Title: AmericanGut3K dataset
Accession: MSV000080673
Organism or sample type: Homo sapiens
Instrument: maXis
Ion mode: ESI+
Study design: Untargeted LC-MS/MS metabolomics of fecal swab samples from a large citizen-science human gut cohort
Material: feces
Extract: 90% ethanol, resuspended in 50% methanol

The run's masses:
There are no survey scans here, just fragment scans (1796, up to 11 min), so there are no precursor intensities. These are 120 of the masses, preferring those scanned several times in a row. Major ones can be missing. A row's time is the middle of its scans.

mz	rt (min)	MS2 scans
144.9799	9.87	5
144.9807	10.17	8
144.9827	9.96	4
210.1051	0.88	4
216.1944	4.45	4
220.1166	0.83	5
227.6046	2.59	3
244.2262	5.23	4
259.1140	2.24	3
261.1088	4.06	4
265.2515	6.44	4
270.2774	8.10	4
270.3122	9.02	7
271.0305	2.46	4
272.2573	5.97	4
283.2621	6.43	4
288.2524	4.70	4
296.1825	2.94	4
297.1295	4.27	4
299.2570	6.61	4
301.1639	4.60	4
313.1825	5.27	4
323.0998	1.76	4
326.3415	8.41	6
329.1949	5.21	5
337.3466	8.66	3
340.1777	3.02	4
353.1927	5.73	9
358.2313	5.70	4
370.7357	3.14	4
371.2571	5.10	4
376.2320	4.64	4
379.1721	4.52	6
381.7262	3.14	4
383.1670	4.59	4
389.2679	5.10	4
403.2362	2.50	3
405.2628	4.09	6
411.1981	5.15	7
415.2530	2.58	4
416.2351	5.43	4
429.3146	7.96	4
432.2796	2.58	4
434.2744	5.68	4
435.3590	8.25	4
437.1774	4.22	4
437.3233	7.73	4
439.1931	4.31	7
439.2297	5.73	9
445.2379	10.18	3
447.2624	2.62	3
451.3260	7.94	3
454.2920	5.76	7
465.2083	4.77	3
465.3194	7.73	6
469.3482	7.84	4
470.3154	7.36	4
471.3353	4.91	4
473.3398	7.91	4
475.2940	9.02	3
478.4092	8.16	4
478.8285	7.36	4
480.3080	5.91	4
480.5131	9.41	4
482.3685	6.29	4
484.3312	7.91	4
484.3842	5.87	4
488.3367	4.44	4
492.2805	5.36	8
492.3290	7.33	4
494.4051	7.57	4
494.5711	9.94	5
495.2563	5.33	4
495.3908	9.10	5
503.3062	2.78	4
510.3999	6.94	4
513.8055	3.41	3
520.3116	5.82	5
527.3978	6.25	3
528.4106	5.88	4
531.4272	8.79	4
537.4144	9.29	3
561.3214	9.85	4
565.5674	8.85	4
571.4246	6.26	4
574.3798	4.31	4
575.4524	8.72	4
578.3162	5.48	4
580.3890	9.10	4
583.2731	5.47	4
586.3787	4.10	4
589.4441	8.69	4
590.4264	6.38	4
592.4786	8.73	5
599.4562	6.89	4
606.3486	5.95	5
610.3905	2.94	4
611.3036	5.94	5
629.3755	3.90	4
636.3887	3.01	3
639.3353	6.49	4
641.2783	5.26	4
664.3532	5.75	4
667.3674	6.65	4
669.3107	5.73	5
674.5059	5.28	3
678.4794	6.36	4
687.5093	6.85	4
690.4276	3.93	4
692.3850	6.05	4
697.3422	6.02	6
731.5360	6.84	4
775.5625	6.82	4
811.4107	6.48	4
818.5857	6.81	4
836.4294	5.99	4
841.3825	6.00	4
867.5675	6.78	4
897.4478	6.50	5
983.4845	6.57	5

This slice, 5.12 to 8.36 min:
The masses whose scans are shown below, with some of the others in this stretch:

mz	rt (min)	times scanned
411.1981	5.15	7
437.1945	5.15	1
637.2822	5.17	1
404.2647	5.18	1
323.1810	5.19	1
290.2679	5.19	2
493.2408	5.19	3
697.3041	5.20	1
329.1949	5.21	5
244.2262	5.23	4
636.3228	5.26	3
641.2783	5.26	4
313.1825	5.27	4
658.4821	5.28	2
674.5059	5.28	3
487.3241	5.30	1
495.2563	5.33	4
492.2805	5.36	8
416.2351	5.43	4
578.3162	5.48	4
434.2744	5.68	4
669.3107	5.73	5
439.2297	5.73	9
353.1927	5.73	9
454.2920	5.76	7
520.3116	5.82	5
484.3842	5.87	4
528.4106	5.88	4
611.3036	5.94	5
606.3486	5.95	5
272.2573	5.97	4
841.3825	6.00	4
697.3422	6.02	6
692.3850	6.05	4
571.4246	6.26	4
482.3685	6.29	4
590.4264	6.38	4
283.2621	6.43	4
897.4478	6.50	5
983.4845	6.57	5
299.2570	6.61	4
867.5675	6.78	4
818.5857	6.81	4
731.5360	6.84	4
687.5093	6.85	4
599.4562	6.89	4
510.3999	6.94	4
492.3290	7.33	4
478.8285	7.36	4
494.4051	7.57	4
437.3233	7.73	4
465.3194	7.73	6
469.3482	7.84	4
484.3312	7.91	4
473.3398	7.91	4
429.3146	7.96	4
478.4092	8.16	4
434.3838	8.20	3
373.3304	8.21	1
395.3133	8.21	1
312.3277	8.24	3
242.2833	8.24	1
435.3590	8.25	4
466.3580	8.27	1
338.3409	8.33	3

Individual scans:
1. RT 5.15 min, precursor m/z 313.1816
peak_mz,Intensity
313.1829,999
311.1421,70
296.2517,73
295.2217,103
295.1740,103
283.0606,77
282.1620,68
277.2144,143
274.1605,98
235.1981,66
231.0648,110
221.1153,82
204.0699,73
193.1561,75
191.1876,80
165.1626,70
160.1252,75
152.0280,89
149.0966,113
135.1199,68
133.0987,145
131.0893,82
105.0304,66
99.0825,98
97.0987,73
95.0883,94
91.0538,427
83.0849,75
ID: Tentative composition C17H29O3S+. A better scan would help confirm this.

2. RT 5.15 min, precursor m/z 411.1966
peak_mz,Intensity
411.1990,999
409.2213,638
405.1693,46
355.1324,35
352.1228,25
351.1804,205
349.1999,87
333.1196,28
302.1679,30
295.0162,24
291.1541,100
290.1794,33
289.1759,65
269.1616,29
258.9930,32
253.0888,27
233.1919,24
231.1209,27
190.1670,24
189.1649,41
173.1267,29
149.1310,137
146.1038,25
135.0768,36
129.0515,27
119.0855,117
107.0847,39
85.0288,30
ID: C19H32NaO8+; most likely C19H32O8 as [M+Na]+. No structure assigned.

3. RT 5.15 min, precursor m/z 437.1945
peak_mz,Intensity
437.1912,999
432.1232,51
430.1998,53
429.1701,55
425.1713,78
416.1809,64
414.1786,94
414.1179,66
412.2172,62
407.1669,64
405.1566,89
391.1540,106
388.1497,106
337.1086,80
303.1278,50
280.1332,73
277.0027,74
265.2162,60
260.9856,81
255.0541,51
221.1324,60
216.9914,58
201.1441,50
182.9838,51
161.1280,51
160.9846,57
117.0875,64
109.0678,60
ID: Tentative composition C24H30NaO6+. A better scan would help confirm this.

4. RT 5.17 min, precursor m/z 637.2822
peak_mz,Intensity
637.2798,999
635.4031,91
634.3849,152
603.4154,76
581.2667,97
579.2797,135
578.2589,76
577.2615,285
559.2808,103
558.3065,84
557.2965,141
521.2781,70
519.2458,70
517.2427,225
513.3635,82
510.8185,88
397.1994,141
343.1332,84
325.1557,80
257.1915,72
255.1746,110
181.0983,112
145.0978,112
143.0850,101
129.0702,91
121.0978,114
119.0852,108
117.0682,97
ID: Tentative composition C30H46NaO13+. Confidence 0.83.
Annotated peaks:
  m/z 119.0852 C9H11+
  m/z 129.0702 C10H9+
  m/z 143.0850 C11H11+
  m/z 255.1746 C18H23O+
  m/z 343.1332 C23H19O3+
  m/z 397.1994 C22H30NaO5+
  m/z 557.2965 C28H45O11+ (loss of C2HNaO2)
  m/z 577.2615 C28H42NaO11+ (loss of C2H4O2)
  m/z 637.2798 C30H46NaO13+ (precursor)

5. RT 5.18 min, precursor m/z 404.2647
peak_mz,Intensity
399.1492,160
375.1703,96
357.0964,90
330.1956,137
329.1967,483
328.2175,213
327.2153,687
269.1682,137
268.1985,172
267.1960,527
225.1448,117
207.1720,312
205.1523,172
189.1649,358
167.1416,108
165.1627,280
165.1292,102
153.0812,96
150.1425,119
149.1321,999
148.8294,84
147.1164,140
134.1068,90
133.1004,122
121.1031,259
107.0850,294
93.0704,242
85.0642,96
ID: Tentative composition C20H38NO7+. Confidence 0.59.
Annotated peaks:
  m/z 85.0642 C5H9O+
  m/z 93.0704 C7H9+
  m/z 107.0850 C8H11+
  m/z 133.1004 C10H13+
  m/z 147.1164 C11H15+
  m/z 149.1321 C11H17+
  m/z 165.1627 C12H21+
  m/z 167.1416 C11H19O+
  m/z 267.1960 C16H27O3+ (loss of C4H11NO4)
  m/z 327.2153 C18H31O5+ (loss of C2H7NO2)
  m/z 329.1967 C17H29O6+ (loss of C3H9NO)

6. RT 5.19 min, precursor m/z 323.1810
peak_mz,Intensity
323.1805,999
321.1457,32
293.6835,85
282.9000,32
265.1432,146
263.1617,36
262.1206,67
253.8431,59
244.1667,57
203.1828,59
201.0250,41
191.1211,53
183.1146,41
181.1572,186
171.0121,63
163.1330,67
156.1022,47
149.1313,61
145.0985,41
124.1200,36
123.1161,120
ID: Tentative composition C16H28NaO5+. A better scan would help confirm this.

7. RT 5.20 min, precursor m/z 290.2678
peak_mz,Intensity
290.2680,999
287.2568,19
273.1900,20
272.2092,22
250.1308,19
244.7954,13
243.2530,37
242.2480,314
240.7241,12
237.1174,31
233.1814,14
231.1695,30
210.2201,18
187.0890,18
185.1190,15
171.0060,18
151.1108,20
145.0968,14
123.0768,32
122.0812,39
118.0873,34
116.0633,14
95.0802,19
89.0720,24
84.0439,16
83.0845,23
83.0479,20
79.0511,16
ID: Composition C16H36NO3+; not identified further. A better scan would help confirm this. Confidence 0.95.
Annotated peaks:
  m/z 83.0479 C5H7O+
  m/z 83.0845 C6H11+
  m/z 84.0439 C4H6NO+
  m/z 122.0812 C4H12NO3+ (loss of C12H24)
  m/z 151.1108 C10H15O+
  m/z 210.2201 C14H28N+
  m/z 242.2480 C15H32NO+ (loss of CH4O2)
  m/z 290.2680 C16H36NO3+ (precursor)

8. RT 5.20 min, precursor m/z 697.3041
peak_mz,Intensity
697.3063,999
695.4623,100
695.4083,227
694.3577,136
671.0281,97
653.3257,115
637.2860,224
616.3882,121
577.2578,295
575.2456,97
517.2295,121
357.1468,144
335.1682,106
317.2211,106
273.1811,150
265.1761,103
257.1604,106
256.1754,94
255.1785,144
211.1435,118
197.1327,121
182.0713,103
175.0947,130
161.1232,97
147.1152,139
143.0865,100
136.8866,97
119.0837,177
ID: Tentative composition C32H50NaO15+. A better scan would help confirm this.

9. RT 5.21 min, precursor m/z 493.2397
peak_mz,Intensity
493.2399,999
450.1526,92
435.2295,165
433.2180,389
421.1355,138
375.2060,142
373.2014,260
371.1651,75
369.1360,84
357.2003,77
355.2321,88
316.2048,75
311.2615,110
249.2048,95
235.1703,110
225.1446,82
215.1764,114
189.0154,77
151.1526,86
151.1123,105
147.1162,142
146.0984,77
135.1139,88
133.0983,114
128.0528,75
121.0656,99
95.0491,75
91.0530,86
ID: Tentative composition C24H38NaO9+. A better scan would help confirm this.

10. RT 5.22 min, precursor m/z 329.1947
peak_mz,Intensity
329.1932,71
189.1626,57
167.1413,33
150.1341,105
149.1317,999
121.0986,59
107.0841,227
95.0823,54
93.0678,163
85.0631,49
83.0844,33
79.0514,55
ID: C17H29O6+; most likely C17H28O6 as [M+H]+. No structure assigned. A better scan would help confirm this. Confidence 0.88.
Annotated peaks:
  m/z 149.1317 C11H17+ (loss of C6H12O6)
  m/z 189.1626 C14H21+ (loss of C3H8O6)
  m/z 329.1932 C17H29O6+ (precursor)

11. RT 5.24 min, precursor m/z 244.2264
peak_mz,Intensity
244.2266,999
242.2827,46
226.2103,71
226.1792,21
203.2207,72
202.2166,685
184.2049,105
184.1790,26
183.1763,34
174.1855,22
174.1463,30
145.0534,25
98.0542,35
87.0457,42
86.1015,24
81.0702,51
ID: Composition C14H30NO2+; not identified further. A better scan would help confirm this. Confidence 0.96.
Annotated peaks:
  m/z 81.0702 C6H9+
  m/z 184.2049 C12H26N+ (loss of C2H4O2)
  m/z 202.2166 C12H28NO+ (loss of C2H2O)
  m/z 244.2266 C14H30NO2+ (precursor)

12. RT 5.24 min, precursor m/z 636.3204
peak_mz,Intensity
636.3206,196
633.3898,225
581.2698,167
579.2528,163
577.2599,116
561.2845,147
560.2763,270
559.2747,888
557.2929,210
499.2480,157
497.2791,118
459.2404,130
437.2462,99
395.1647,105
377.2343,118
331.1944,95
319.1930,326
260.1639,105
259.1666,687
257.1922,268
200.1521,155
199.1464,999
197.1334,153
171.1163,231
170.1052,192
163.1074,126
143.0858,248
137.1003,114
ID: Neutral losses: C2H5NO2 to 561.2845. Small ions: 171.1163 C13H15+, 143.0858 C11H11+. No confident formula. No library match.

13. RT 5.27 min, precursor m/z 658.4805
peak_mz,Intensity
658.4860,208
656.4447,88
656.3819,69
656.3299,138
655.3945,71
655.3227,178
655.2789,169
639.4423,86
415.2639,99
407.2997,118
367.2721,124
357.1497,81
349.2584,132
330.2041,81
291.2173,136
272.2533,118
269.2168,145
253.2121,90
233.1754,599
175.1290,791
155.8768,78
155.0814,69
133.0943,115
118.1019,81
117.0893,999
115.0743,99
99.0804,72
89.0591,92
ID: Small ions: 89.0591 C4H9O2+. No confident formula. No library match.

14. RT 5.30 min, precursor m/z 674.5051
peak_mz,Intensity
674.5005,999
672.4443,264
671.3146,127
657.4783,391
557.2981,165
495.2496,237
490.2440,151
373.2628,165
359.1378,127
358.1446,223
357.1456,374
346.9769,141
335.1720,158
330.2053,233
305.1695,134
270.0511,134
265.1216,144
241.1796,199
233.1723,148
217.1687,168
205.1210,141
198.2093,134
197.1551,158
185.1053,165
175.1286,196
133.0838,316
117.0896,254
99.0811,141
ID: Composition C33H72NO12+; not identified further. A better scan would help confirm this.

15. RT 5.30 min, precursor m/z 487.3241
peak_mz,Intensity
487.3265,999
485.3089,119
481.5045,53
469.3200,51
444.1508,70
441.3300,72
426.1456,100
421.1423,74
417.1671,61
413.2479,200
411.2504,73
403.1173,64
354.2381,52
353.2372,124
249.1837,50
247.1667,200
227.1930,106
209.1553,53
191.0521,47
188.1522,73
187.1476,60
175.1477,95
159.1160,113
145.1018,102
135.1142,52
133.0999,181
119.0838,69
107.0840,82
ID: Small ions: 159.1160 C12H15+, 145.1018 C11H13+. No confident formula. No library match.

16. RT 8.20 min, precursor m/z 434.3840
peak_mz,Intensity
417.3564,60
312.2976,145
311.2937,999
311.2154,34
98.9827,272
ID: Composition C24H52NO5+; not identified further. Much of the strong signal is not assigned to this ion.

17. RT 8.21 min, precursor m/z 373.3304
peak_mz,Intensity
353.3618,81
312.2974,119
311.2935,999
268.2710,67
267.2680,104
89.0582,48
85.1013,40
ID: C22H45O4+; most likely C22H44O4 as [M+H]+. No structure assigned. A better scan would help confirm this. Confidence 0.75.
Structure candidates for C22H44O4 [M+H]+, most likely first:
  0.31 2-(2-hydroxyethoxy)ethyl octadecanoate, CCCCCCCCCCCCCCCCCC(=O)OCCOCCO
  0.10 2-(2-hydroxyethoxy)ethyl 16-methylheptadecanoate, CC(C)CCCCCCCCCCCCCCC(=O)OCCOCCO
  0.04 2-(2-hydroxyethoxy)ethyl 2-octyldecanoate, CCCCCCCCC(CCCCCCCC)C(=O)OCCOCCO
  0.55 not listed
Annotated peaks:
  m/z 85.1013 C6H13+
  m/z 267.2680 C18H35O+ (loss of C4H10O3)
  m/z 311.2935 C20H39O2+ (loss of C2H6O2)

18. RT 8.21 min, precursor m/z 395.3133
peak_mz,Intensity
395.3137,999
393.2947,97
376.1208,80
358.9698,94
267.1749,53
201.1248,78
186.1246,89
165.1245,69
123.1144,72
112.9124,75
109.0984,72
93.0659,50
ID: Elutes with scan 17, and together they fit one molecule, C22H44O4, as [M+H]+ there and [M+Na]+ here. The ion is then C22H44NaO4+.

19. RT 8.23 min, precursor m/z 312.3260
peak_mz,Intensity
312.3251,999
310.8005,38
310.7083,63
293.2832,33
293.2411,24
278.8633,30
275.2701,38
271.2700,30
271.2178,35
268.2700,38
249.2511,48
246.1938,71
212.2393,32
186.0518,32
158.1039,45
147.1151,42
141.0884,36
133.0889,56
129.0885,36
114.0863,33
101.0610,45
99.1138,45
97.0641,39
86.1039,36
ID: Tentative composition C20H42NO+. A better scan would help confirm this.

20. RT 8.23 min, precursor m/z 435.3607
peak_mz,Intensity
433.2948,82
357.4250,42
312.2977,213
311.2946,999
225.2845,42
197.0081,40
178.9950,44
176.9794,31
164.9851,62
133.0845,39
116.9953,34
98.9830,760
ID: Composition C24H52O4P+; not identified further. A better scan would help confirm this.

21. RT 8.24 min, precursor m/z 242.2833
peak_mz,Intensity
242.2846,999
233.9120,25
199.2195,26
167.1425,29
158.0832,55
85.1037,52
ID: Tentative composition C16H36N+.

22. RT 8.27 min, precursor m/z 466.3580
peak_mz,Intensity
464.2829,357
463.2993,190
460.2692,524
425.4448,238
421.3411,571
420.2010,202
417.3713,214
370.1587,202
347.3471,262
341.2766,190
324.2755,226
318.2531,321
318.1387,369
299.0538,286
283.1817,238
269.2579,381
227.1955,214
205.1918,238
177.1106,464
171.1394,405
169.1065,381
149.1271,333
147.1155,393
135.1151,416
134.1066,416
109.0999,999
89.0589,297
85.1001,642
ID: Small ions: 89.0589 C4H9O2+, 85.1001 C6H13+. Commonly read as 89.0589 (polyethylene glycol unit), though other structures fit. No confident formula. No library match.

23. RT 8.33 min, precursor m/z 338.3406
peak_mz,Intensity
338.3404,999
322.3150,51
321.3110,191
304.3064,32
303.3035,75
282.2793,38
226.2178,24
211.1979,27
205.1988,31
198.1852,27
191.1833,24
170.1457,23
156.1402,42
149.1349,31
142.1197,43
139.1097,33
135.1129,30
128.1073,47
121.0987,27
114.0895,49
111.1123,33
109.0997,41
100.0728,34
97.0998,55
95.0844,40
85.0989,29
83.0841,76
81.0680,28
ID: Composition C22H44NO+; not identified further. A better scan would help confirm this.

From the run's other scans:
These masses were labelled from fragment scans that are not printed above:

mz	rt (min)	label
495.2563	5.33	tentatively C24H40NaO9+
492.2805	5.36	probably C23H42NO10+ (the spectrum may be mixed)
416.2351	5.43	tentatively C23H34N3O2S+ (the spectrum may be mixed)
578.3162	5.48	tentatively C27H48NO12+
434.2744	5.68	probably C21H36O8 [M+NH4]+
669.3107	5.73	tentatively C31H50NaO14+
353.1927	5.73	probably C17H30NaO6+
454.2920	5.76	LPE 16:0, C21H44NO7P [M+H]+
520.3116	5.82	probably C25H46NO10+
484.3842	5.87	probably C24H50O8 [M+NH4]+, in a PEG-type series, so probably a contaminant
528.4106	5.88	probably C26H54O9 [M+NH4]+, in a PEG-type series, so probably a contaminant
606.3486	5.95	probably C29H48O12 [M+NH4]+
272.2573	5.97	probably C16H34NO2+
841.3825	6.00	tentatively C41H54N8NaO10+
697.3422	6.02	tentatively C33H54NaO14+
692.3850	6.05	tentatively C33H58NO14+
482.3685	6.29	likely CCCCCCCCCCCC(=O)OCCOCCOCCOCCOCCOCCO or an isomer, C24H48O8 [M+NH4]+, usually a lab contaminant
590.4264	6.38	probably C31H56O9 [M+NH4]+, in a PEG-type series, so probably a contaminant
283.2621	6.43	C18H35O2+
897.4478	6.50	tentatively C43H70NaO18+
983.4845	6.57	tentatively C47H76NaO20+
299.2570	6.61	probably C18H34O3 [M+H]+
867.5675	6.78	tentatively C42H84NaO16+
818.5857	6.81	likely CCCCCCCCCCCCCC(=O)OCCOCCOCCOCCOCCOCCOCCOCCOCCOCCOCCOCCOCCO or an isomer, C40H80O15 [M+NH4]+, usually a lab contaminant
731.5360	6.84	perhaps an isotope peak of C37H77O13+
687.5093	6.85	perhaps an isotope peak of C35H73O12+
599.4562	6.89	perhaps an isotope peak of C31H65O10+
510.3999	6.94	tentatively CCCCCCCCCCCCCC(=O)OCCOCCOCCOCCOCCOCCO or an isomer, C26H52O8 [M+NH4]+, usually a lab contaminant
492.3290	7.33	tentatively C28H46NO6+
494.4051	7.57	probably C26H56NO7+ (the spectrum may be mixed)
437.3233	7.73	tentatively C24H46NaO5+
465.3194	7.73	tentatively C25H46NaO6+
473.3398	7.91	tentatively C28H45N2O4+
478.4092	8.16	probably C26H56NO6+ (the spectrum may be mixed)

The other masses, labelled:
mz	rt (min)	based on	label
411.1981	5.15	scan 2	probably C19H32O8 [M+Na]+
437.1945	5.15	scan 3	tentatively C24H30NaO6+
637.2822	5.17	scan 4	tentatively C30H46NaO13+
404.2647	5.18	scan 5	tentatively C20H38NO7+
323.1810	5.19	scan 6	tentatively C16H28NaO5+
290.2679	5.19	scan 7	probably C16H36NO3+
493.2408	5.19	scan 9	tentatively C24H38NaO9+
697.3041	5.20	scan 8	tentatively C32H50NaO15+
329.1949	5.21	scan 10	probably C17H28O6 [M+H]+
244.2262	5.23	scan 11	probably C14H30NO2+
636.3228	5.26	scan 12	unknown
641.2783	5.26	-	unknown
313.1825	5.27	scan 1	tentatively C17H29O3S+
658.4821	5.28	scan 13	unknown
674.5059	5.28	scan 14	probably C33H72NO12+
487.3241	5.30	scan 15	unknown
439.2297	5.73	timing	probably [M+Na]+ of the molecule that gives 434.2744 (C21H36O8)
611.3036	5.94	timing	probably [M+Na]+ of the molecule that gives 606.3486 (C29H48O12)
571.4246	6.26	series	likely an ethoxylated polymer, one of a series with steps of C2H4O
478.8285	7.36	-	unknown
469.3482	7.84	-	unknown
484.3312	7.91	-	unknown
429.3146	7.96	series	likely an ethoxylated polymer, one of a series with steps of C2H4O
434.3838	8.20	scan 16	probably C24H52NO5+ (the spectrum may be mixed)
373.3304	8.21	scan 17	probably C22H44O4 [M+H]+
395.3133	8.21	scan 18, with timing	probably [M+Na]+ of the molecule that gives 373.3304 (C22H44O4)
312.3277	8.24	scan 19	tentatively C20H42NO+
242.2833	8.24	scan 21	tentatively C16H36N+
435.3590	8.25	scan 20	probably C24H52O4P+
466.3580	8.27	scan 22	unknown
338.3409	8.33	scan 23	probably C22H44NO+

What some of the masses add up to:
- At 5.68 min, 2 masses probably come from one molecule, C21H36O8: 434.2744 [M+NH4]+ and 439.2297 [M+Na]+.
- At 5.95 min, 2 masses probably come from one molecule, C29H48O12: 606.3486 [M+NH4]+ and 611.3036 [M+Na]+.
- At 8.21 min, 2 masses probably come from one molecule, C22H44O4: 373.3304 [M+H]+ and 395.3133 [M+Na]+.